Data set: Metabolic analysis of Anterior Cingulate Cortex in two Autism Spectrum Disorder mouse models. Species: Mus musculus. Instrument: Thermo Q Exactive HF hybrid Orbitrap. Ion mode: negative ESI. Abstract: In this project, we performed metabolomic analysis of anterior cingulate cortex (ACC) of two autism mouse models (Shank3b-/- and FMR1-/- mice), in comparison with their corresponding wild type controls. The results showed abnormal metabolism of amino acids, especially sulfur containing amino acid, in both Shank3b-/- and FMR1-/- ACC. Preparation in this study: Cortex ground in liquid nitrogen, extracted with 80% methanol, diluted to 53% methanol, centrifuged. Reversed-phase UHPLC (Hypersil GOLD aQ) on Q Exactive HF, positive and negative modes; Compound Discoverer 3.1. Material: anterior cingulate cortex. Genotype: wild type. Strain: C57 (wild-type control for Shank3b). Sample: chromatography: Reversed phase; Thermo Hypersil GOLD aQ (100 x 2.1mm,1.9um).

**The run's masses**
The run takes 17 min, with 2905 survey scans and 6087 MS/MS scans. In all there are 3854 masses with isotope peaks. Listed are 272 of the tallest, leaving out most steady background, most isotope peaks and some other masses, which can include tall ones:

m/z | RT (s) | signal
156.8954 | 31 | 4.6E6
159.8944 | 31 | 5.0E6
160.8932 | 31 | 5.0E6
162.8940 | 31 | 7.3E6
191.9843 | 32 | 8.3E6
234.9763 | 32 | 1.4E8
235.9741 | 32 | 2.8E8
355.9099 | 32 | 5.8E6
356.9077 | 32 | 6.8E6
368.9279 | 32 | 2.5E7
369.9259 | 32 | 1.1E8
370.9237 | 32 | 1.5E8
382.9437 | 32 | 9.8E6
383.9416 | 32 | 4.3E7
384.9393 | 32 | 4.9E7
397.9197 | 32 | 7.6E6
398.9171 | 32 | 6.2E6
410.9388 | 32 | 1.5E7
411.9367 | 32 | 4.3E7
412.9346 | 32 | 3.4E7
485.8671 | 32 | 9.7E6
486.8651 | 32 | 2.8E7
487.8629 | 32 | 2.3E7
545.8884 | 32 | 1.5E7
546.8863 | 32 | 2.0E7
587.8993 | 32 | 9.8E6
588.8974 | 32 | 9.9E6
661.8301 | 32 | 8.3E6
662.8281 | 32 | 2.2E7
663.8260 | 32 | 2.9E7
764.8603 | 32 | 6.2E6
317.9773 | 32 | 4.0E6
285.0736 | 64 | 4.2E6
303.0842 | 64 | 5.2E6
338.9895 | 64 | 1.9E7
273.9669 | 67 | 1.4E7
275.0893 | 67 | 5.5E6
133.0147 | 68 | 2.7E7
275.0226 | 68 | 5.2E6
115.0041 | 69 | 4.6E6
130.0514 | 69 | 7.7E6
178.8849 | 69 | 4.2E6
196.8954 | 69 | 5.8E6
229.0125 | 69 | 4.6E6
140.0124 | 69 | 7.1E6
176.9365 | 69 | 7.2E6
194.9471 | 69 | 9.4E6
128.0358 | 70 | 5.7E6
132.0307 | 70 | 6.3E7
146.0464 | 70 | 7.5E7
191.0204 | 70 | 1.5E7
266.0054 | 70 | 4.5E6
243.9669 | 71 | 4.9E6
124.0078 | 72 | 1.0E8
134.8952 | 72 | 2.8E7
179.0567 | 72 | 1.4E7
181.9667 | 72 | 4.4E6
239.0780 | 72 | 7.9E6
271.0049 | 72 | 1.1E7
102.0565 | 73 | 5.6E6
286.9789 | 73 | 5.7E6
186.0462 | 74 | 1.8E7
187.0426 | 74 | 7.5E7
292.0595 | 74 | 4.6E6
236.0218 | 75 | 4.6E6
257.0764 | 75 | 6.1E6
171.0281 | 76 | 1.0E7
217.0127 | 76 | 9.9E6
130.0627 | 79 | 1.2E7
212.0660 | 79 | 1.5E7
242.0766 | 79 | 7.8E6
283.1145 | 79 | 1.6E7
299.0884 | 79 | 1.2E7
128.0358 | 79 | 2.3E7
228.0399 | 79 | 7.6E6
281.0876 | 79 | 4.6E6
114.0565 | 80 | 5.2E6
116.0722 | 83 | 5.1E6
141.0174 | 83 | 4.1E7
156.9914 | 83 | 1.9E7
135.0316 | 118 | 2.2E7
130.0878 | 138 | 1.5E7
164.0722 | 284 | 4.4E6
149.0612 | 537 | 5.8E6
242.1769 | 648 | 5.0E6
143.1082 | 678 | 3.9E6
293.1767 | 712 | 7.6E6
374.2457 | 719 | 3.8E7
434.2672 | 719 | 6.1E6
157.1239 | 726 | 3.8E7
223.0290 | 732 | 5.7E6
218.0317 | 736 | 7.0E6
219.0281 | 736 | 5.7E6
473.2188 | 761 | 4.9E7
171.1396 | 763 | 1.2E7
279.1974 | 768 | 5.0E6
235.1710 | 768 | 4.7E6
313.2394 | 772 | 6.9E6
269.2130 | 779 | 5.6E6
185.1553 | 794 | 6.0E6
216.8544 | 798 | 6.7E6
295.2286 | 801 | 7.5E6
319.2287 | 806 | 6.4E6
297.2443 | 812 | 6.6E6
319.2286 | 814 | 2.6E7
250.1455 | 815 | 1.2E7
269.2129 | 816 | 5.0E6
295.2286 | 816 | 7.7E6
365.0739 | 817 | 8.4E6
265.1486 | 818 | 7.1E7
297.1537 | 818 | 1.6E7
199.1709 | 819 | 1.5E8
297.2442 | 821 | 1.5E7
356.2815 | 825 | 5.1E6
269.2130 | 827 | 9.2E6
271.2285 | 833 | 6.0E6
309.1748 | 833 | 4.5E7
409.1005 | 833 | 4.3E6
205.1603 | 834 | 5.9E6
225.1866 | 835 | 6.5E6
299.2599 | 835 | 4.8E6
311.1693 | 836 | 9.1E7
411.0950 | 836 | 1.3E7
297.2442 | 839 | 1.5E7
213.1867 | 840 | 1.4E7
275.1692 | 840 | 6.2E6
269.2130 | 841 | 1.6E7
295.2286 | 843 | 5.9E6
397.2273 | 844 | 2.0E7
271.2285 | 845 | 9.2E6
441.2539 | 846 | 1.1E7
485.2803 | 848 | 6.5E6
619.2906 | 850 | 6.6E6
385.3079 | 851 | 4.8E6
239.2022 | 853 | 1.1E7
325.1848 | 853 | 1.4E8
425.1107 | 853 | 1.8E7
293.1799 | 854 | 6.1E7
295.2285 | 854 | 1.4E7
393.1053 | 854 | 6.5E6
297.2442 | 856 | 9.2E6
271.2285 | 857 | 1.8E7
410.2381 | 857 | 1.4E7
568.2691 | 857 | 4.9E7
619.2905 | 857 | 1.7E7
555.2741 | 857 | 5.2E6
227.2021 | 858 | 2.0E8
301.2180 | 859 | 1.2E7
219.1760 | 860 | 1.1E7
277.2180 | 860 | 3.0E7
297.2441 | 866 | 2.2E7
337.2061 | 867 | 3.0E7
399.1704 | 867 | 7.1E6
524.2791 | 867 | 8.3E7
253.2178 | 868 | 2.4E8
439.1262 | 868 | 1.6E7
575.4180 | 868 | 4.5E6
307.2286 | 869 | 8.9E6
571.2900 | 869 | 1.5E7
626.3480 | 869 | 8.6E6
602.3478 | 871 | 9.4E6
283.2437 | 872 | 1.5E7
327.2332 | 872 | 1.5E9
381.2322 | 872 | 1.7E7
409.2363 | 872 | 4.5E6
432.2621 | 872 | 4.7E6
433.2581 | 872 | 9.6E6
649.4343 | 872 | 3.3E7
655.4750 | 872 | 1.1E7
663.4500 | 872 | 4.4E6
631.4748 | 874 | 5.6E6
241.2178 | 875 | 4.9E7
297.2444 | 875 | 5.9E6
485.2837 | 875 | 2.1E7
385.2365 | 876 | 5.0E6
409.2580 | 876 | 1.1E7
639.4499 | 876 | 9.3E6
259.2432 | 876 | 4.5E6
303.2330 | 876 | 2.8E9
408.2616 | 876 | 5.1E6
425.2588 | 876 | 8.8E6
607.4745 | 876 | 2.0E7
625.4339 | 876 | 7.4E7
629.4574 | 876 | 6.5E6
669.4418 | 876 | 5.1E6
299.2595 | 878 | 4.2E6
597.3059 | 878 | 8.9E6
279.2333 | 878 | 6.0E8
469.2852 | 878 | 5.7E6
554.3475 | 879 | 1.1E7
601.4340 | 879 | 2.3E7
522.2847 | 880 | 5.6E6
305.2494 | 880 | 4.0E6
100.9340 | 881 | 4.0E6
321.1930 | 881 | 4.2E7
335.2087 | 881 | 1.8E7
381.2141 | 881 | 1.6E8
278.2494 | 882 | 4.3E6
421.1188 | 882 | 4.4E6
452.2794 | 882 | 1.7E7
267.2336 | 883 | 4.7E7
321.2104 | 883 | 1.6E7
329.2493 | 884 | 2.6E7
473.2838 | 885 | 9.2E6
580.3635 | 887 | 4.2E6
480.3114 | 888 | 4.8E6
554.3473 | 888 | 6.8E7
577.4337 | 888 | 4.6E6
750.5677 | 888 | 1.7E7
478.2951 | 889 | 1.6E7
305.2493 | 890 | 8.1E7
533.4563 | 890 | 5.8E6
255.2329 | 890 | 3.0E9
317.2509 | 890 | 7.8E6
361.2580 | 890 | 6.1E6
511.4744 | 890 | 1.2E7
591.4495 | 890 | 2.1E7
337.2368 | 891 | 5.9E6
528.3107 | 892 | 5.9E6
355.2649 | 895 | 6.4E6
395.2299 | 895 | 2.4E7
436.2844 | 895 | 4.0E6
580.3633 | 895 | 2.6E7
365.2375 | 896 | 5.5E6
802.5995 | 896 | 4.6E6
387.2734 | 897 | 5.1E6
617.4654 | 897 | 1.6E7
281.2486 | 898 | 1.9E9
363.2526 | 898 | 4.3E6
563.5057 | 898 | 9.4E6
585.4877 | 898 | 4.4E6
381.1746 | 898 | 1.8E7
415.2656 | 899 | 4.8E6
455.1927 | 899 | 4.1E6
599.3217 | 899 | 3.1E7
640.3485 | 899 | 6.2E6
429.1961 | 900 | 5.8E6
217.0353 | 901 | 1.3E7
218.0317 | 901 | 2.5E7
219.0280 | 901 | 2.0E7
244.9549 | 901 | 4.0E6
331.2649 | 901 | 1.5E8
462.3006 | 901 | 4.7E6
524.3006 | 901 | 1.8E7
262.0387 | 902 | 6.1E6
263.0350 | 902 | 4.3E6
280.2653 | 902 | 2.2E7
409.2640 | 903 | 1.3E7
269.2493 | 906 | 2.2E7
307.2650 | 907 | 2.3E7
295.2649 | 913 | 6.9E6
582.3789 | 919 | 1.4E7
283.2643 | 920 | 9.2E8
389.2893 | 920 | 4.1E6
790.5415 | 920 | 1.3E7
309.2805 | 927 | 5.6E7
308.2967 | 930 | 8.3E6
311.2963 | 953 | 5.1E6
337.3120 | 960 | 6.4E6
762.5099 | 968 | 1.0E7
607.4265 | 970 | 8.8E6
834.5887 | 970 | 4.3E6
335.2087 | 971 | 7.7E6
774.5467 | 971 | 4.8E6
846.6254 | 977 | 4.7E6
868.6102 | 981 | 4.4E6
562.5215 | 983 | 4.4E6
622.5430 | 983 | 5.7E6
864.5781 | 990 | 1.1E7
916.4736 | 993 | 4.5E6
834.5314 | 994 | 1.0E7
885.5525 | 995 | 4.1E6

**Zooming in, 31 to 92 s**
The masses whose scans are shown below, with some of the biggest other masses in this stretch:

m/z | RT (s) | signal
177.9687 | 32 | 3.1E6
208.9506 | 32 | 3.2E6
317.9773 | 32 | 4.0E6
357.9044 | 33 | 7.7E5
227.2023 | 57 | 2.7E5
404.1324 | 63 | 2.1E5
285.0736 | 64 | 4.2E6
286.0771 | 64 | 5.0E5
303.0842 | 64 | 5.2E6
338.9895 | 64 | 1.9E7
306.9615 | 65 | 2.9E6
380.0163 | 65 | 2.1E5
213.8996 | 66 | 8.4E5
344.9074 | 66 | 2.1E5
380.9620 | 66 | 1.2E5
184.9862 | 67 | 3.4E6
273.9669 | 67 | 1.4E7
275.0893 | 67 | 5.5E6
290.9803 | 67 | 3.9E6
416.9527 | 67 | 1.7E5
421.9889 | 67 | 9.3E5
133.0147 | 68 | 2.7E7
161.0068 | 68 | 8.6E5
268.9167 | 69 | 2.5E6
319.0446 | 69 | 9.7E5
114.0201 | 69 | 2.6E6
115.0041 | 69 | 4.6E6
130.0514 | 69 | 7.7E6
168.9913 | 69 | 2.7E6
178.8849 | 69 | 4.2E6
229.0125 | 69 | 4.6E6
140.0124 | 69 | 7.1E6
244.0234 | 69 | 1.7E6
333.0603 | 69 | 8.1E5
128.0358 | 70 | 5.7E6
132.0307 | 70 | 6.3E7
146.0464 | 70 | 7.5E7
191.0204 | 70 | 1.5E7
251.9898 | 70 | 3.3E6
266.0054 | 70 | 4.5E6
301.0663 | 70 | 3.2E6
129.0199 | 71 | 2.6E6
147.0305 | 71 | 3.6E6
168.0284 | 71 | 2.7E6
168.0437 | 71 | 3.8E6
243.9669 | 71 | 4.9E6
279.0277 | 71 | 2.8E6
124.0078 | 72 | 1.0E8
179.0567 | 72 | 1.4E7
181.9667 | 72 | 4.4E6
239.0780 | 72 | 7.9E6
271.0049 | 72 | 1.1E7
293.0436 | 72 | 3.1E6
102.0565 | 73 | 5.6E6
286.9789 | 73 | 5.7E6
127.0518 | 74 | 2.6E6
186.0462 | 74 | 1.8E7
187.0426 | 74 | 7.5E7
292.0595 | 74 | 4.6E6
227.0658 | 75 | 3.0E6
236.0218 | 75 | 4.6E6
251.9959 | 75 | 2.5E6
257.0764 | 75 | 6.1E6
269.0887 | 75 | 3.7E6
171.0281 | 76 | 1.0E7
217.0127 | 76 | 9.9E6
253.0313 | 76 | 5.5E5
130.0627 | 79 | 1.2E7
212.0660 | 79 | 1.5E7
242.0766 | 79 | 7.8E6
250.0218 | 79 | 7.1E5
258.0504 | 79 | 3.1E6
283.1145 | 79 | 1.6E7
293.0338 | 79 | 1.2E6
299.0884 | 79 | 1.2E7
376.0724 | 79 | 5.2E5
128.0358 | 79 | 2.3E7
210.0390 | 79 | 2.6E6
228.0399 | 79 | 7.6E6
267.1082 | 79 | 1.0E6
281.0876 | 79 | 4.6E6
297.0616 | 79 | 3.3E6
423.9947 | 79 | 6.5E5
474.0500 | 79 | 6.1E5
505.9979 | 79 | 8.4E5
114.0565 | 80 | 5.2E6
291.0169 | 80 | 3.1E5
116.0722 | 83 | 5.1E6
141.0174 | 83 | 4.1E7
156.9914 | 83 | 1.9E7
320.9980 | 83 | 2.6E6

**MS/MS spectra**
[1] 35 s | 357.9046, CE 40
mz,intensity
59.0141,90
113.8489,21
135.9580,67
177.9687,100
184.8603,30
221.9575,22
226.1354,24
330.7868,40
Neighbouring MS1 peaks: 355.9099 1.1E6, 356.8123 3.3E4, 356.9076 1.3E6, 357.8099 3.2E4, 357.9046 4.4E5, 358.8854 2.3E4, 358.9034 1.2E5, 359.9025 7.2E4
Likely inorganic or metal-containing ion.

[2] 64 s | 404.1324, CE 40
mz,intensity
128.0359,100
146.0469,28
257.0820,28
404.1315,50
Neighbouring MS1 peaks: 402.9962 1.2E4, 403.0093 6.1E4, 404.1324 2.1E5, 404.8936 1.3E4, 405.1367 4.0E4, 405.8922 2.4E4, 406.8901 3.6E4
Ion formula C15H22N3O10-; adduct and structure open.
Peak assignments:
  m/z 128.0359 C5H6NO3-
  m/z 146.0469 C5H8NO4-
  m/z 257.0820 C13H11N3O3-•
  m/z 404.1315 precursor

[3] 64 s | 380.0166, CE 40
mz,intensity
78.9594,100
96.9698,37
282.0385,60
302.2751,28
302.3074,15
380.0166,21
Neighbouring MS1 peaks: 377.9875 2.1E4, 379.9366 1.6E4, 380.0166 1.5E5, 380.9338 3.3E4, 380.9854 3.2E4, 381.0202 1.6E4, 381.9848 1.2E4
Ion formula probably C8H16NO12P2-. Likely class: Organooxygen compounds.
Peak assignments:
  m/z 78.9594 O3P-
  m/z 96.9698 H2O4P-
  m/z 282.0385 C8H13NO8P- (H3PO4 lost)
  m/z 380.0166 precursor

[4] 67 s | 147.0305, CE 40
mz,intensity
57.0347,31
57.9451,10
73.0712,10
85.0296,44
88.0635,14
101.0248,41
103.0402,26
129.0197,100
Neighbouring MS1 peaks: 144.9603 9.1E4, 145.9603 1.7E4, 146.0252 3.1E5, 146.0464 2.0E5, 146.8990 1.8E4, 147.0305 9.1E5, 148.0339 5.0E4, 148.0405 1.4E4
Neutral formula C5H8O5 ([M-H]-); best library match 2-Hydroxyglutaric acid, SMILES O=C(O)CCC(O)C(=O)O. Alternative with the same formula: 3-Hydroxyglutaric acid (O=C(O)CC(O)CC(=O)O).
Peak assignments:
  m/z 57.0347 C3H5O- (C2H2O4 lost)
  m/z 85.0296 C4H5O2- (CH2O3 lost)
  m/z 101.0248 C4H5O3- (CH2O2 lost)
  m/z 103.0402 C4H7O3- (CO2 lost)
  m/z 129.0197 C5H5O4- (H2O lost)

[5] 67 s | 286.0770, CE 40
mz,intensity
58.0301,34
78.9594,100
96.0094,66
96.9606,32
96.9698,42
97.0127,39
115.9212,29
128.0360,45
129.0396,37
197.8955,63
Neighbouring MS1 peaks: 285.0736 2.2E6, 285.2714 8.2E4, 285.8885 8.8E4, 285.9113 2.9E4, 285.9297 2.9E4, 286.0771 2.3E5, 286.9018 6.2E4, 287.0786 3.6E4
Ion formula C11H13N2O7-; adduct and structure open. What was isolated is the M+1 isotope of that ion.

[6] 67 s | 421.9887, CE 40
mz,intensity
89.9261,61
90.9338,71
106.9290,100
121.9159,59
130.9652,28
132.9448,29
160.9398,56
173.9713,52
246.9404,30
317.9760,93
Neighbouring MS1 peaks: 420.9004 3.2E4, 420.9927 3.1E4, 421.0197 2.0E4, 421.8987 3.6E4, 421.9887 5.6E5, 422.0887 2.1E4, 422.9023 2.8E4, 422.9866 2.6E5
Likely inorganic or metal-containing ion.

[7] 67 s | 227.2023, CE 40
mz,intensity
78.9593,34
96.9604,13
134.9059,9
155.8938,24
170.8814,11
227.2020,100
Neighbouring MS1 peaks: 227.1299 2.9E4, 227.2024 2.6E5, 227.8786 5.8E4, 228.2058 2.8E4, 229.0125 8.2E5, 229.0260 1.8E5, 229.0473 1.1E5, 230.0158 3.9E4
Ion formula probably C14H27O2-.

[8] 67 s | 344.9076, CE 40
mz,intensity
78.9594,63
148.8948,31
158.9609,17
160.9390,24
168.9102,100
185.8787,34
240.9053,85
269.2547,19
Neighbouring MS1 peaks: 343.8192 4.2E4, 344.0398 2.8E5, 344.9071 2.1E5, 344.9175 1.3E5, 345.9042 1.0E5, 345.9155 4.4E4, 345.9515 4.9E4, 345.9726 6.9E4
Likely inorganic or metal-containing ion.

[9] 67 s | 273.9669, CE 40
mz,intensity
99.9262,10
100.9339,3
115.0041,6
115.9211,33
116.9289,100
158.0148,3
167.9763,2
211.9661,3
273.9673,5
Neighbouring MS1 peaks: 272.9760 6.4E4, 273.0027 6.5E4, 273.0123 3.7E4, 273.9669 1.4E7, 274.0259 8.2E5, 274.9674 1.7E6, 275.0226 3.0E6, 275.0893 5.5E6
Likely inorganic or metal-containing ion.

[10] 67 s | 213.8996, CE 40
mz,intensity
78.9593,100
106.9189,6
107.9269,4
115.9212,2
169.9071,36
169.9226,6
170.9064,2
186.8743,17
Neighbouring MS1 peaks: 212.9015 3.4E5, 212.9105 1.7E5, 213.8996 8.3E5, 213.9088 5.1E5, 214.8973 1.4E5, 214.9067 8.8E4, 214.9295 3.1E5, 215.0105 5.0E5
Likely inorganic or metal-containing ion.

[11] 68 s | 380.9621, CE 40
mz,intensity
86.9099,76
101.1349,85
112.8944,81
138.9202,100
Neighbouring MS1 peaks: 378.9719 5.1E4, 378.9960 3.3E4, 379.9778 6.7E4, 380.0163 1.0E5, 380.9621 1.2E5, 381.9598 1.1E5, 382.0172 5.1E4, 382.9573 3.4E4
Likely inorganic or metal-containing ion.

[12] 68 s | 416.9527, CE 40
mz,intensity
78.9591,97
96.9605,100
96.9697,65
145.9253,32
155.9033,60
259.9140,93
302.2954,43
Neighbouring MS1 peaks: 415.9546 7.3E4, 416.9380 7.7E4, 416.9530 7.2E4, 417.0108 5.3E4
Likely inorganic or metal-containing ion. The spectrum may be mixed.

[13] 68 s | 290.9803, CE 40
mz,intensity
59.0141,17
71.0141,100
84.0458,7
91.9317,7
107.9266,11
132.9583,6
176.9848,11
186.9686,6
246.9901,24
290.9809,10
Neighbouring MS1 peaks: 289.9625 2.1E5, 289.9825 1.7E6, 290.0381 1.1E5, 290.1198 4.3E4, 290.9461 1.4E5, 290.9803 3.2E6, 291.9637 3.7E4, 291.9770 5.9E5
Losses from the precursor: CO2 to 246.9901.

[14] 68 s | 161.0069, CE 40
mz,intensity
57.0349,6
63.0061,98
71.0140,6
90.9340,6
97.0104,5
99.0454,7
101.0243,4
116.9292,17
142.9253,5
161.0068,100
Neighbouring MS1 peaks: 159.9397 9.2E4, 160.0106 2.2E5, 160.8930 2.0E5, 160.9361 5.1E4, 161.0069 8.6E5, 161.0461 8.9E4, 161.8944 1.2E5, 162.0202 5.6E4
Not annotated.

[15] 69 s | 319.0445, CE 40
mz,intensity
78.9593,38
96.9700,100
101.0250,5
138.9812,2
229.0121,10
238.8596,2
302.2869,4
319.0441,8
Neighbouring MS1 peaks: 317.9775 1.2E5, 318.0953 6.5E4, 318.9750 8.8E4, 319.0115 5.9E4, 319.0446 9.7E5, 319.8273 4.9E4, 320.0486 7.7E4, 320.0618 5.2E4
Ion formula C8H16O11P-; adduct and structure open.
Peak assignments:
  m/z 78.9593 O3P-
  m/z 96.9700 H2O4P-
  m/z 101.0250 C4H5O3-
  m/z 229.0121 C5H10O8P- (C3H6O3 lost)
  m/z 319.0441 precursor

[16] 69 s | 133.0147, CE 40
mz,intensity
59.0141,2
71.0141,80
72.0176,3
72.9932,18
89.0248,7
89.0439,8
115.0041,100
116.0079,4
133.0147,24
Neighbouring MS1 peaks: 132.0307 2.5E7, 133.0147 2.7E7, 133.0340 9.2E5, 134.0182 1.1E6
Ion formula C4H5O5-; adduct and structure open.
Peak assignments:
  m/z 71.0141 C3H3O2- (CH2O3 lost)
  m/z 72.9932 C2HO3- (C2H4O2 lost)
  m/z 89.0248 C3H5O3- (CO2 lost)
  m/z 115.0041 C4H3O4- (H2O lost)
  m/z 133.0147 precursor

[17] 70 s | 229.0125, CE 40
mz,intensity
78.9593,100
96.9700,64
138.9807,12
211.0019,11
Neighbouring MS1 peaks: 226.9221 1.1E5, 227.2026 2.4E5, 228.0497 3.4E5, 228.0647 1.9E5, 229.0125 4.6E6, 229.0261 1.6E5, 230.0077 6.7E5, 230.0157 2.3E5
Ion formula C5H10O8P-; adduct and structure open.
Peak assignments:
  m/z 78.9593 O3P-
  m/z 96.9700 H2O4P-
  m/z 138.9807 C2H4O5P- (C3H6O3 lost)
  m/z 211.0019 C5H8O7P- (H2O lost)

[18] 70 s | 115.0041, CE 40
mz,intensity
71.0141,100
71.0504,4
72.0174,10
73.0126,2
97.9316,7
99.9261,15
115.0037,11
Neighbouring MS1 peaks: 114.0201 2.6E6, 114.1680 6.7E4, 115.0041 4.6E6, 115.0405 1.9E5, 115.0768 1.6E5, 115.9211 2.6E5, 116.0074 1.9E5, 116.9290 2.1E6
Comes out with scan 16, and the two masses fit one molecule, C4H6O5, as [M-H]- there and [M-H-H2O]- here. That would make the ion C4H3O4-.
Peak assignments:
  m/z 71.0141 C3H3O2- (CO2 lost)
  m/z 115.0037 precursor
Chance of each structure for C4H4O4 [M-H]-:
  32% Fumaric acid, O=C(O)C=CC(=O)O
  7% 3-hydroxy-4-oxobut-2-enoic acid, O=CC(O)=CC(=O)O
  3% 2-oxooxetane-3-carboxylic acid, O=C(O)C1COC1=O
  58% none of these

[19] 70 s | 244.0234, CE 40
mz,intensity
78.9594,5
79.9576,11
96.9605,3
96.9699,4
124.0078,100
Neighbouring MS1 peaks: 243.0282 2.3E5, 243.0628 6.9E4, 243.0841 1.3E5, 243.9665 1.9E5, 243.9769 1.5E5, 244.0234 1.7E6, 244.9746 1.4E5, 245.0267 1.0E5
Ion formula probably C5H11NO8P-. Some main peaks are unassigned, so the spectrum may be mixed.

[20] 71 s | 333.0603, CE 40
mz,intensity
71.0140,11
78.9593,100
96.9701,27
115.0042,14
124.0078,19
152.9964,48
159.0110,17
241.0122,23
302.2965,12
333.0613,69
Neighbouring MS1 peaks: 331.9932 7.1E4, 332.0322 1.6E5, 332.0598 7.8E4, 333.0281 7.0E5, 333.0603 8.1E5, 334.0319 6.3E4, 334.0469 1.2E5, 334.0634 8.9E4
Likely formula C9H19O11P ([M-H]-, ion C9H18O11P-).
Peak assignments:
  m/z 71.0140 C3H3O2-
  m/z 78.9593 O3P-
  m/z 96.9701 H2O4P-
  m/z 115.0042 C4H3O4-
  m/z 152.9964 C3H6O5P-
  m/z 241.0122 C6H10O8P- (C3H8O3 lost)
  m/z 333.0613 precursor
Chance of each structure for C9H19O11P [M-H]-:
  33% Glycerylphosphoinositol, O=P(O)(OCC(O)CO)OC1C(O)C(O)C(O)C(O)C1O
  5% O=P(O)(OC(CO)CO)OC1C(O)C(O)C(O)C(O)C1O (in silico)
  62% none of these

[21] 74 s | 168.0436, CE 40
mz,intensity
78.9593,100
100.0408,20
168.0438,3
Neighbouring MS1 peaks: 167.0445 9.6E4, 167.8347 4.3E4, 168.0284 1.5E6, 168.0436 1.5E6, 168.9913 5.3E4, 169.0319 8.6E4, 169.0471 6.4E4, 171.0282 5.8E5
Likely formula C4H12NO4P ([M-H]-, ion C4H11NO4P-).
Peak assignments:
  m/z 78.9593 O3P- (C4H11NO lost)
  m/z 168.0438 precursor
Chance of each structure for C4H12NO4P [M-H]-:
  45% Demanyl phosphate, CN(C)CCOP(=O)(O)O
  6% 2-(ethylamino)ethyl dihydrogen phosphate, CCNCCOP(=O)(O)O
  4% (2-amino-2-methylpropyl) dihydrogen phosphate, CC(C)(N)COP(=O)(O)O
  45% none of these

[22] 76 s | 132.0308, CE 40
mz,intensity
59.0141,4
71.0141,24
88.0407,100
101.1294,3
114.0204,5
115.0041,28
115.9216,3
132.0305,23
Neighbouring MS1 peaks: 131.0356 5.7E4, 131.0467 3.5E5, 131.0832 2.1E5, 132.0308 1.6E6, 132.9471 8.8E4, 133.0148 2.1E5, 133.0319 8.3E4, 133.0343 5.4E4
Ion formula C4H6NO4-; adduct and structure open. Likely class: Carboxylic acids and derivatives.
Peak assignments:
  m/z 71.0141 C3H3O2- (CH3NO2 lost)
  m/z 88.0407 C3H6NO2- (CO2 lost)
  m/z 114.0204 C4H4NO3- (H2O lost)
  m/z 115.0041 C4H3O4- (NH3 lost)
  m/z 132.0305 precursor

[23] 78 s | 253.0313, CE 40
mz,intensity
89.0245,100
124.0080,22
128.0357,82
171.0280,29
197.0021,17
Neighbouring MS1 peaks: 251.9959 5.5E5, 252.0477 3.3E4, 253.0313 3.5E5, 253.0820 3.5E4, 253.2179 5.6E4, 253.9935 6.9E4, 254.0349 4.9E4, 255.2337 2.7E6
Not annotated.

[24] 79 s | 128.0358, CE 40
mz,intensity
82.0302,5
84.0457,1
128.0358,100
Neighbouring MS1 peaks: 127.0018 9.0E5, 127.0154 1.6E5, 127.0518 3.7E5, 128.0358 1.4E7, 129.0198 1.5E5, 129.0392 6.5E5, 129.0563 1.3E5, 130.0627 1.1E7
Ion formula C5H6NO3-; adduct and structure open.
Peak assignments:
  m/z 82.0302 C4H4NO- (CH2O2 lost)
  m/z 84.0457 C4H6NO- (CO2 lost)
  m/z 128.0358 precursor

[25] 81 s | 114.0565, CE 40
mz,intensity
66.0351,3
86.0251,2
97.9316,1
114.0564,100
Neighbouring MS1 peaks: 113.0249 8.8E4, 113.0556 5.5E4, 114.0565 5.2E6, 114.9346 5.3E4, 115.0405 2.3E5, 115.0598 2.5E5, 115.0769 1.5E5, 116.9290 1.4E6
Likely formula C5H9NO2 ([M-H]-, ion C5H8NO2-).
Peak assignments:
  m/z 66.0351 C4H4N- (CH4O2 lost)
  m/z 86.0251 C3H4NO2- (C2H4 lost)
  m/z 114.0564 precursor
Chance of each structure for C5H9NO2 [M-H]-:
  11% Pleurocybellaziridin, CC1(C)NC1C(=O)O
  89% none of these

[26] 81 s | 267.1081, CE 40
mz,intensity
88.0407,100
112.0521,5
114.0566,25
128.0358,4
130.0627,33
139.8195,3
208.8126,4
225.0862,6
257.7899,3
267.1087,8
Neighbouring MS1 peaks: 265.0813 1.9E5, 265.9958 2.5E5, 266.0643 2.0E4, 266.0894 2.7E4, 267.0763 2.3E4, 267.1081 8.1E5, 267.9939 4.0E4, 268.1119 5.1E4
No annotation.

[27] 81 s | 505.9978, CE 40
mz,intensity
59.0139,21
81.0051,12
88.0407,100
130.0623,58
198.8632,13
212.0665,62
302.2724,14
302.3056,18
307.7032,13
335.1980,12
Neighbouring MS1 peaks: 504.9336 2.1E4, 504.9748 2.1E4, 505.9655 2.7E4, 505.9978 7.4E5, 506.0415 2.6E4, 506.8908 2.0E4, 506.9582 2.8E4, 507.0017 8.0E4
No annotation.

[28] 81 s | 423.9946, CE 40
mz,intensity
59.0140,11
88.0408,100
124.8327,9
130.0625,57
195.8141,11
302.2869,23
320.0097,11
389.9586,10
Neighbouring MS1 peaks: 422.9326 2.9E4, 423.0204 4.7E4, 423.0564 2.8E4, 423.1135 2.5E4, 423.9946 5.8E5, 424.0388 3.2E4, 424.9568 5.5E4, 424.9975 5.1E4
Not annotated.

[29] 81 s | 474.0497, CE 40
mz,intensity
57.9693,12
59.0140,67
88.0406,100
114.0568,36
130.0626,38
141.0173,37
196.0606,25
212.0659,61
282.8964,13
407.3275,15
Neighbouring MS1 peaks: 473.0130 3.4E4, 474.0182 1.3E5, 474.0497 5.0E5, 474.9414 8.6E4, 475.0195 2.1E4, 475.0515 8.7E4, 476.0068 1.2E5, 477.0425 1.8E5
No annotation.

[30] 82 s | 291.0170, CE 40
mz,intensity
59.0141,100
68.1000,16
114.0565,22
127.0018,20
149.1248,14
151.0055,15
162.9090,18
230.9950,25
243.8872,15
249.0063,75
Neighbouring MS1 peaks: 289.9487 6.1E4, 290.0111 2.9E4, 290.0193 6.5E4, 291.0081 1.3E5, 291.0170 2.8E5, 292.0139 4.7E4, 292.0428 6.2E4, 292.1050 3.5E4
Losses from the precursor: C2H2O to 249.0063, C2H4O2 to 230.9950.

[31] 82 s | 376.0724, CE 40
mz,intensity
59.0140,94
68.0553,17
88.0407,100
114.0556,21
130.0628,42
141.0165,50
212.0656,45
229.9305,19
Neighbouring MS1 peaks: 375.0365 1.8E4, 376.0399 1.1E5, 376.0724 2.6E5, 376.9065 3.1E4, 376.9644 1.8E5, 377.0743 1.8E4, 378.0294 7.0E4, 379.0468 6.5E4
Not annotated.

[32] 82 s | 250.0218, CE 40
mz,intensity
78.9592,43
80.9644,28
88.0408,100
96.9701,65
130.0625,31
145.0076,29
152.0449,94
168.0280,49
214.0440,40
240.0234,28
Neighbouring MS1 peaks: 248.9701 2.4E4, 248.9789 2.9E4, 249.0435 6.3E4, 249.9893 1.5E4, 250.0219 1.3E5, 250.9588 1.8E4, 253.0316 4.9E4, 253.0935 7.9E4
Losses from the precursor: HCl to 214.0440, H3PO4 to 152.0449.

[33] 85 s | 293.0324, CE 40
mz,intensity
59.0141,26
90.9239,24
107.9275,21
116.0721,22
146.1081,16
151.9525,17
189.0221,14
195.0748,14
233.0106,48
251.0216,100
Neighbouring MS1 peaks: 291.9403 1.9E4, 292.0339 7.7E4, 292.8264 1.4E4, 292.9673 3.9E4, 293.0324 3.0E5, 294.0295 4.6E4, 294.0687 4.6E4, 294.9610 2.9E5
Losses from the precursor: C2H2O to 251.0216, C2H4O2 to 233.0106.

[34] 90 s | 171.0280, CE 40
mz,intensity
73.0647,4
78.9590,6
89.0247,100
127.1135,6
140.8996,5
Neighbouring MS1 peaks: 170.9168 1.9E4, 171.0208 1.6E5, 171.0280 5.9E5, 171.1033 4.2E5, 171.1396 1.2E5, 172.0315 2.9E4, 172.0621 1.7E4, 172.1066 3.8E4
Not annotated. The spectrum may be mixed.

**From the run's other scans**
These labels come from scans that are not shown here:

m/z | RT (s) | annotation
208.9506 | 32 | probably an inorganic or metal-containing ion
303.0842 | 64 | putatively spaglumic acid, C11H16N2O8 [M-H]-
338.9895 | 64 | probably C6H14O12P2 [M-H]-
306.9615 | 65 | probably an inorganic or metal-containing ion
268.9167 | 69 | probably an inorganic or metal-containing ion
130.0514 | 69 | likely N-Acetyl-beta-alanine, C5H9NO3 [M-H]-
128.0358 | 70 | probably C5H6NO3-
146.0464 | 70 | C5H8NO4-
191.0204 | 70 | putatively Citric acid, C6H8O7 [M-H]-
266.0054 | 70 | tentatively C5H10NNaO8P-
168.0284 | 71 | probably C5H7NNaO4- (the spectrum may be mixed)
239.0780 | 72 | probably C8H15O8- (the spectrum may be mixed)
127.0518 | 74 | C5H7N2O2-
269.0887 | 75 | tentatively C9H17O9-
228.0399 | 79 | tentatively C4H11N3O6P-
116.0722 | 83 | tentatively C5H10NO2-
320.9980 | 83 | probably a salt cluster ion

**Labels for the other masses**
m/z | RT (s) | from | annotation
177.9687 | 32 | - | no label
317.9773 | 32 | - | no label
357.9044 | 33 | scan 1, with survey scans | probably an isotope peak of 355.9100
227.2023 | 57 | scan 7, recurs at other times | tentatively C14H27O2- (perhaps background, or a peak's tail)
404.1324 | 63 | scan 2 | C15H22N3O10-
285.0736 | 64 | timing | probably [M-H-H2O]- of the molecule that gives 303.0842 (putatively spaglumic acid)
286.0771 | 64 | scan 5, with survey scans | probably an isotope peak of 285.0736
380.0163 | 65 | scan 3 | tentatively C8H16NO12P2-
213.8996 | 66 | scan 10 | probably an inorganic or metal-containing ion
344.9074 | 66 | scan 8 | probably an inorganic or metal-containing ion
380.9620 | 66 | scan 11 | probably an inorganic or metal-containing ion
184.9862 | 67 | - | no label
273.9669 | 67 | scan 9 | probably an inorganic or metal-containing ion
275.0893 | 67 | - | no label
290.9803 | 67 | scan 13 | no label
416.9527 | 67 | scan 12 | probably an inorganic or metal-containing ion
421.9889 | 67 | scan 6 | probably an inorganic or metal-containing ion
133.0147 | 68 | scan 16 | C4H5O5-, which with 168.9913 fits [M-H]- of C4H6O5
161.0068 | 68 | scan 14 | no label
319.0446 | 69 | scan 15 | C8H16O11P-
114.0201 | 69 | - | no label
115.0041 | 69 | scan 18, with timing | C4H3O4-, probably an in-source fragment of the molecule that gives 132.0307 (C4H6NO4-)
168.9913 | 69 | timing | probably [M+Cl]- of the molecule that gives 133.0147 (C4H6O5)
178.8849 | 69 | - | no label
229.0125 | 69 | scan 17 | C5H10O8P-
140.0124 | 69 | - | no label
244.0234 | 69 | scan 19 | tentatively C5H11NO8P- (the spectrum may be mixed)
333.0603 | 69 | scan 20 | probably C9H19O11P [M-H]-
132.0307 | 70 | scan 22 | C4H6NO4-
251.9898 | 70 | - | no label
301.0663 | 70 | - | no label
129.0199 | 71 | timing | probably [M-H-H2O]- of the molecule that gives 147.0305 (putatively 2-Hydroxyglutaric acid or an isomer)
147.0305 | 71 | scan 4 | putatively 2-Hydroxyglutaric acid or an isomer, C5H8O5 [M-H]-
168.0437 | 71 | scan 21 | probably C4H12NO4P [M-H]-
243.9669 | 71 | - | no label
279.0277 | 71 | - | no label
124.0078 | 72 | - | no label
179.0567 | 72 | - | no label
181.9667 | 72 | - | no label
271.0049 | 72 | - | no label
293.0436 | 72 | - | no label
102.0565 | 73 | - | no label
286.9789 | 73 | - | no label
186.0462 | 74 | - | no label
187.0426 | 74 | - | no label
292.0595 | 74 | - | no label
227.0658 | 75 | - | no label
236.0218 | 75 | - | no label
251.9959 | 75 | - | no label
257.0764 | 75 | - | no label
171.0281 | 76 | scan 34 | no label
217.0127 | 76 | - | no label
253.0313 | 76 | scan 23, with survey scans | probably an isotope peak of 251.0327
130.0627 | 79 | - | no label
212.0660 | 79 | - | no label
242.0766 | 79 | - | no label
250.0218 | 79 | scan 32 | no label
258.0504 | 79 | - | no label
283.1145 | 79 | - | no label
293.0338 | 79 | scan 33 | no label
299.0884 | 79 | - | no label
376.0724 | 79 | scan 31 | no label
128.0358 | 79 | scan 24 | C5H6NO3-
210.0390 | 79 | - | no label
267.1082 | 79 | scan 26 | no label
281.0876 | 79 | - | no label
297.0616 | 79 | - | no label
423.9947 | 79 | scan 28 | no label
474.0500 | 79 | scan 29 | no label
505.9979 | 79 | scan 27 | no label
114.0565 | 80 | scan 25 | probably C5H9NO2 [M-H]-
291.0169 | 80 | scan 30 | no label
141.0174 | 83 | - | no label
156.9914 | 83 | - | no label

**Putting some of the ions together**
- At 64 s, 2 masses probably come from one molecule, putatively spaglumic acid (C11H16N2O8): 303.0842 [M-H]- and 285.0736 [M-H-H2O]-.
- At 68 s, 2 masses probably come from one molecule, C4H6O5: 133.0147 [M-H]- and 168.9913 [M+Cl]-.
- At 71 s, 2 masses probably come from one molecule, putatively 2-Hydroxyglutaric acid or an isomer (C5H8O5): 147.0305 [M-H]- and 129.0199 [M-H-H2O]-.